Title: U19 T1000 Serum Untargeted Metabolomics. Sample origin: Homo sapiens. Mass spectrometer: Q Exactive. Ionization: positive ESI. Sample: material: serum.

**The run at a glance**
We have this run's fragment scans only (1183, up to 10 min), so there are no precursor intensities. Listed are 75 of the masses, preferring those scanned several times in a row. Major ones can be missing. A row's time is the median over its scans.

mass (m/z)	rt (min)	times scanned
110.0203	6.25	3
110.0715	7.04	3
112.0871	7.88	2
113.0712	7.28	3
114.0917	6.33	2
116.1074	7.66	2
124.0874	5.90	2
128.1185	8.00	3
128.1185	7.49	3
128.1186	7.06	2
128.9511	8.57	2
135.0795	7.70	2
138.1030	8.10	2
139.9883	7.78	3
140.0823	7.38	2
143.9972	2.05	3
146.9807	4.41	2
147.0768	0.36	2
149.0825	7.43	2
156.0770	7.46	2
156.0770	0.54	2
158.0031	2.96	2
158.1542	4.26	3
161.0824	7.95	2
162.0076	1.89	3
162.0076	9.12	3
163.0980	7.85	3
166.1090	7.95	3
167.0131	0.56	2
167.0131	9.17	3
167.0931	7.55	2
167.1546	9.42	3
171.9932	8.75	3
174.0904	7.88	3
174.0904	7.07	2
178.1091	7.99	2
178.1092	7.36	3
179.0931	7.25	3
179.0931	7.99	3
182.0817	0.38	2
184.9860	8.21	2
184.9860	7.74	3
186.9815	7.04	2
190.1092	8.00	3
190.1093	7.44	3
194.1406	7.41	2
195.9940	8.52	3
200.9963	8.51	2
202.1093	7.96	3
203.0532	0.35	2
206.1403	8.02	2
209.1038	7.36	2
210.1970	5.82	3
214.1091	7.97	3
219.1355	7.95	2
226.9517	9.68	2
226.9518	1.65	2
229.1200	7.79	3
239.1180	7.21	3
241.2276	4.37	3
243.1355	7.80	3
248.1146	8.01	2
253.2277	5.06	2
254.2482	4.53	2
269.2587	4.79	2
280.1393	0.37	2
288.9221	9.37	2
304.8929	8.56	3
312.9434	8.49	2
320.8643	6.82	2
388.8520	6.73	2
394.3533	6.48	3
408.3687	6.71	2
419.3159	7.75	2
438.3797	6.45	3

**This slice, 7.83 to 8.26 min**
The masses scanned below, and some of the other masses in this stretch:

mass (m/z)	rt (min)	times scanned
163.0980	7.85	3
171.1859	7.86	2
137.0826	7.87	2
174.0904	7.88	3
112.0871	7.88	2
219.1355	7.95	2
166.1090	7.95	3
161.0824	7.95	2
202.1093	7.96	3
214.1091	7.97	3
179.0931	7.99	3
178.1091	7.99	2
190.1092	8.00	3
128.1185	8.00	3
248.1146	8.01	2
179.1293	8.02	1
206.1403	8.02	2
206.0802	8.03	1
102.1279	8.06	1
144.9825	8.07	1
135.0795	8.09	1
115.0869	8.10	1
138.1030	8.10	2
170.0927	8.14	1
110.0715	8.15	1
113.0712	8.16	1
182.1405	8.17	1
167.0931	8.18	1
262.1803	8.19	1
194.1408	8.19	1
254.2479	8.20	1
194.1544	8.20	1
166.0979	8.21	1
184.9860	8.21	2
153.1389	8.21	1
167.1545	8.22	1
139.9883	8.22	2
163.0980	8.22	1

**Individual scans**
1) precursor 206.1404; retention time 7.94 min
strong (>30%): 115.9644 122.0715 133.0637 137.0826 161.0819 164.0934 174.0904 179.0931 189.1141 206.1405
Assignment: Ion formula probably C10H16N5+. Estimated probability 0.68.
Fragment ions:
122.0715 = C6H8N3+ (loss of C4H8N2)
133.0637 = C7H7N3+•
137.0826 = C6H9N4+ (loss of C4H7N)
161.0819 = C8H9N4+ (loss of C2H7N)
164.0934 = C7H10N5+ (loss of C3H6)
174.0904 = C9H10N4+•
189.1141 = C10H13N4+ (loss of NH3)
206.1405 = precursor

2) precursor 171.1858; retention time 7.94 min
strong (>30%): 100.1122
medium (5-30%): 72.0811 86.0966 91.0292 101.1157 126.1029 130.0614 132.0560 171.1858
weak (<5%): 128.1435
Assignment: C10H23N2+; most likely C10H22N2 as [M+H]+. No structure assigned. Estimated probability 0.80.
Fragment ions:
72.0811 = C4H10N+ (loss of C6H13N)
86.0966 = C5H12N+ (loss of C5H11N)
100.1122 = C6H14N+ (loss of C4H9N)
128.1435 = C8H18N+ (loss of C2H5N)
171.1858 = precursor

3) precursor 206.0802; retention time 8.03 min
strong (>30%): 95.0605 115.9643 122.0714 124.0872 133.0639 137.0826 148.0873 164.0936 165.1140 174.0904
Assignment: By mass alone: 148.0873 C8H10N3+, 137.0826 C6H9N4+, 124.0872 C6H10N3+, 95.0605 C5H7N2+.

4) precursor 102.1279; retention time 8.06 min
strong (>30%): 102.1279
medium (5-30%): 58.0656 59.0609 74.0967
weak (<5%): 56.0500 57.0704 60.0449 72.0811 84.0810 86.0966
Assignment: Ion formula C6H16N+; adduct and structure open. Estimated probability 1.00. Class: Organonitrogen compounds.
Fragment ions:
57.0704 = C4H9+ (loss of C2H7N)
58.0656 = C3H8N+ (loss of C3H8)
72.0811 = C4H10N+ (loss of C2H6)
74.0967 = C4H12N+ (loss of C2H4)
86.0966 = C5H12N+ (loss of CH4)
102.1279 = precursor

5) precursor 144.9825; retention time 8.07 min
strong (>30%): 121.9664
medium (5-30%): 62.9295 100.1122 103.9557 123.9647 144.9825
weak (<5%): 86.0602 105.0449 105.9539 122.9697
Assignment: Likely inorganic or metal-containing ion. Estimated probability 0.80.

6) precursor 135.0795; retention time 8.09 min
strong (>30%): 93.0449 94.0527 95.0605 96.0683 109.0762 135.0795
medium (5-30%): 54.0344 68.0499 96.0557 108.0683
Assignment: Neutral losses: HCN to 108.0683. By mass alone: 96.0557 C4H6N3+, 95.0605 C5H7N2+, 93.0449 C5H5N2+, 68.0499 C4H6N+.

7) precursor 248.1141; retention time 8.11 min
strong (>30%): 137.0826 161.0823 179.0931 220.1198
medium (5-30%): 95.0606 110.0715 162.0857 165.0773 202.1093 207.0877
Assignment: Ion formula probably C11H14N5O2+. Estimated probability 0.61.
Fragment ions:
95.0606 = C5H7N2+ (loss of C6H7N3O2)
110.0715 = C5H8N3+ (loss of C6H6N2O2)
137.0826 = C6H9N4+ (loss of C5H5NO2)
161.0823 = C8H9N4+ (loss of C3H5NO2)
165.0773 = C7H9N4O+ (loss of C4H5NO)
179.0931 = C8H11N4O+ (loss of C3H3NO)
202.1093 = C10H12N5+ (loss of CH2O2)
207.0877 = C9H11N4O2+ (loss of C2H3N)
220.1198 = C10H14N5O+ (loss of CO)

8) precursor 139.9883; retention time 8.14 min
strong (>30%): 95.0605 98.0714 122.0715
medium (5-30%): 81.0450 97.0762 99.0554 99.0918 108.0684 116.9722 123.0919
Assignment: Likely inorganic or metal-containing ion. A better scan would help confirm this. Estimated probability 0.78.

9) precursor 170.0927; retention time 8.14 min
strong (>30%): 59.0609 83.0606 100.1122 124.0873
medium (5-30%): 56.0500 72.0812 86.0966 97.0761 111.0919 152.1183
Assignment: C7H12N3O2+; most likely C7H11N3O2 as [M+H]+. No structure assigned. Estimated probability 0.79.
Fragment ions:
56.0500 = C3H6N+ (loss of C4H6N2O2)
59.0609 = C2H7N2+ (loss of C5H5NO2)
72.0812 = C4H10N+ (loss of C3H2N2O2)
83.0606 = C4H7N2+ (loss of C3H5NO2)
86.0966 = C5H12N+ (loss of C2N2O2)
97.0761 = C5H9N2+ (loss of C2H3NO2)
111.0919 = C6H11N2+ (loss of CHNO2)
124.0873 = C6H10N3+ (loss of CH2O2)
Candidates, with the chance of each:
1-Methyl-L-histidine, Cn1cnc(CC(N)C(=O)O)c1 as [M+H]+ (0.06)
3-methylhistidine, C[n+]1c[nH]cc1CC(N)C(=O)O as [M+H]+ (0.06)
2-(1H-imidazol-5-ylmethylamino)propanoic acid, CC(NCc1cnc[nH]1)C(=O)O as [M+H]+ (0.04)
not listed (0.84)

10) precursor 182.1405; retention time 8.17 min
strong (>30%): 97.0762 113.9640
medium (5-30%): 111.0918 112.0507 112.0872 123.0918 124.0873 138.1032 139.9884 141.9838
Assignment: Ion formula C8H16N5+; adduct and structure open. This ion alone may not settle the call. Estimated probability 0.97.
Fragment ions:
97.0762 = C5H9N2+ (loss of C3H7N3)
111.0918 = C6H11N2+ (loss of C2H5N3)
112.0872 = C5H10N3+ (loss of C3H6N2)
123.0918 = C7H11N2+ (loss of CH5N3)
124.0873 = C6H10N3+ (loss of C2H6N2)
138.1032 = C7H12N3+ (loss of CH4N2)

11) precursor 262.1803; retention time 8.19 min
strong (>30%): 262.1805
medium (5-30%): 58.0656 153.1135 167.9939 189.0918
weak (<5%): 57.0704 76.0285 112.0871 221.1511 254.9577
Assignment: Ion formula probably C16H24NO2+. Estimated probability 0.84.
Fragment ions:
57.0704 = C4H9+
58.0656 = C3H8N+
189.0918 = C12H13O2+ (loss of C4H11N)
262.1805 = precursor

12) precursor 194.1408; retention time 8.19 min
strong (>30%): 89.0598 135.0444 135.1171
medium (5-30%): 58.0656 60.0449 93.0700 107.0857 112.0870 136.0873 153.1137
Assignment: Ion formula probably C9H16N5+. This ion alone may not settle the call.

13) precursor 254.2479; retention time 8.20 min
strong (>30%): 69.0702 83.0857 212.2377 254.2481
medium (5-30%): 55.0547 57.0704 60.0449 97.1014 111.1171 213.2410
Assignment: C16H32NO+; most likely C16H31NO as [M+H]+. No structure assigned. Estimated probability 0.80.
Fragment ions:
55.0547 = C4H7+ (loss of C12H25NO)
57.0704 = C4H9+ (loss of C12H23NO)
60.0449 = C2H6NO+ (loss of C14H26)
69.0702 = C5H9+ (loss of C11H23NO)
83.0857 = C6H11+ (loss of C10H21NO)
97.1014 = C7H13+ (loss of C9H19NO)
111.1171 = C8H15+ (loss of C8H17NO)
212.2377 = C14H30N+ (loss of C2H2O)
254.2481 = precursor

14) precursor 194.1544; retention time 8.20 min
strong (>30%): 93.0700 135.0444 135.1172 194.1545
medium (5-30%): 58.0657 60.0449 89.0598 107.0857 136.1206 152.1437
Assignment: C12H20NO+; most likely C12H19NO as [M+H]+. No structure assigned. A better scan would help confirm this. Estimated probability 0.83.
Fragment ions:
58.0657 = C3H8N+ (loss of C9H12O)
60.0449 = C2H6NO+ (loss of C10H14)
93.0700 = C7H9+ (loss of C5H11NO)
107.0857 = C8H11+ (loss of C4H9NO)
135.1172 = C10H15+ (loss of C2H5NO)
152.1437 = C10H18N+ (loss of C2H2O)
194.1545 = precursor

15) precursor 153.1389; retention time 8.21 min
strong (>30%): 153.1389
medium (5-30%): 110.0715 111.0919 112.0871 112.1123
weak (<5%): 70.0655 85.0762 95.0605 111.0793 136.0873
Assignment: Ion formula C9H17N2+; adduct and structure open.

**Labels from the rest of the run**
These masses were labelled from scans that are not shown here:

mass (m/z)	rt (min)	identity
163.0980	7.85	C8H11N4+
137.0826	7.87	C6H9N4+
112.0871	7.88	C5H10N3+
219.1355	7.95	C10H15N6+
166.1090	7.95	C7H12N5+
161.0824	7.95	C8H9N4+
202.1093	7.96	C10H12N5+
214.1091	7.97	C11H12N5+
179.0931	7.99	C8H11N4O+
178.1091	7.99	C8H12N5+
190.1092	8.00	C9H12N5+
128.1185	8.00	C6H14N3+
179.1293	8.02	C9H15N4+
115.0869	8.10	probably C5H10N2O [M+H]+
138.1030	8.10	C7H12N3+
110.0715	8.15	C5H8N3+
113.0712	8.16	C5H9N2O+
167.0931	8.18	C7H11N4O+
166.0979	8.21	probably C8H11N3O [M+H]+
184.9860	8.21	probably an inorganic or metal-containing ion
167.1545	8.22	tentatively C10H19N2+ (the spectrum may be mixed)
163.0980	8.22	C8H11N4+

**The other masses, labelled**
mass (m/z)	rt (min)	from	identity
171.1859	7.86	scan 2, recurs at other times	probably C10H22N2 [M+H]+ (perhaps background, or a peak's tail)
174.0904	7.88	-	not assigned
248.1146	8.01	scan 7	tentatively C11H14N5O2+
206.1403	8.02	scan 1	tentatively C10H16N5+
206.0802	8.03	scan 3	not assigned
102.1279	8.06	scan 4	C6H16N+
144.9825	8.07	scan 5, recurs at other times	probably an inorganic or metal-containing ion (perhaps background, or a peak's tail)
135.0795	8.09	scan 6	not assigned
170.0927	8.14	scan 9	probably C7H11N3O2 [M+H]+
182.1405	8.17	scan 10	probably C8H16N5+
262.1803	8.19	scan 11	tentatively C16H24NO2+
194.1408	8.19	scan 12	tentatively C9H16N5+
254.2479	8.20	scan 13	probably C16H31NO [M+H]+
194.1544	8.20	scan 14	probably C12H19NO [M+H]+
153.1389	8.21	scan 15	probably C9H17N2+
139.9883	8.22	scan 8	probably an inorganic or metal-containing ion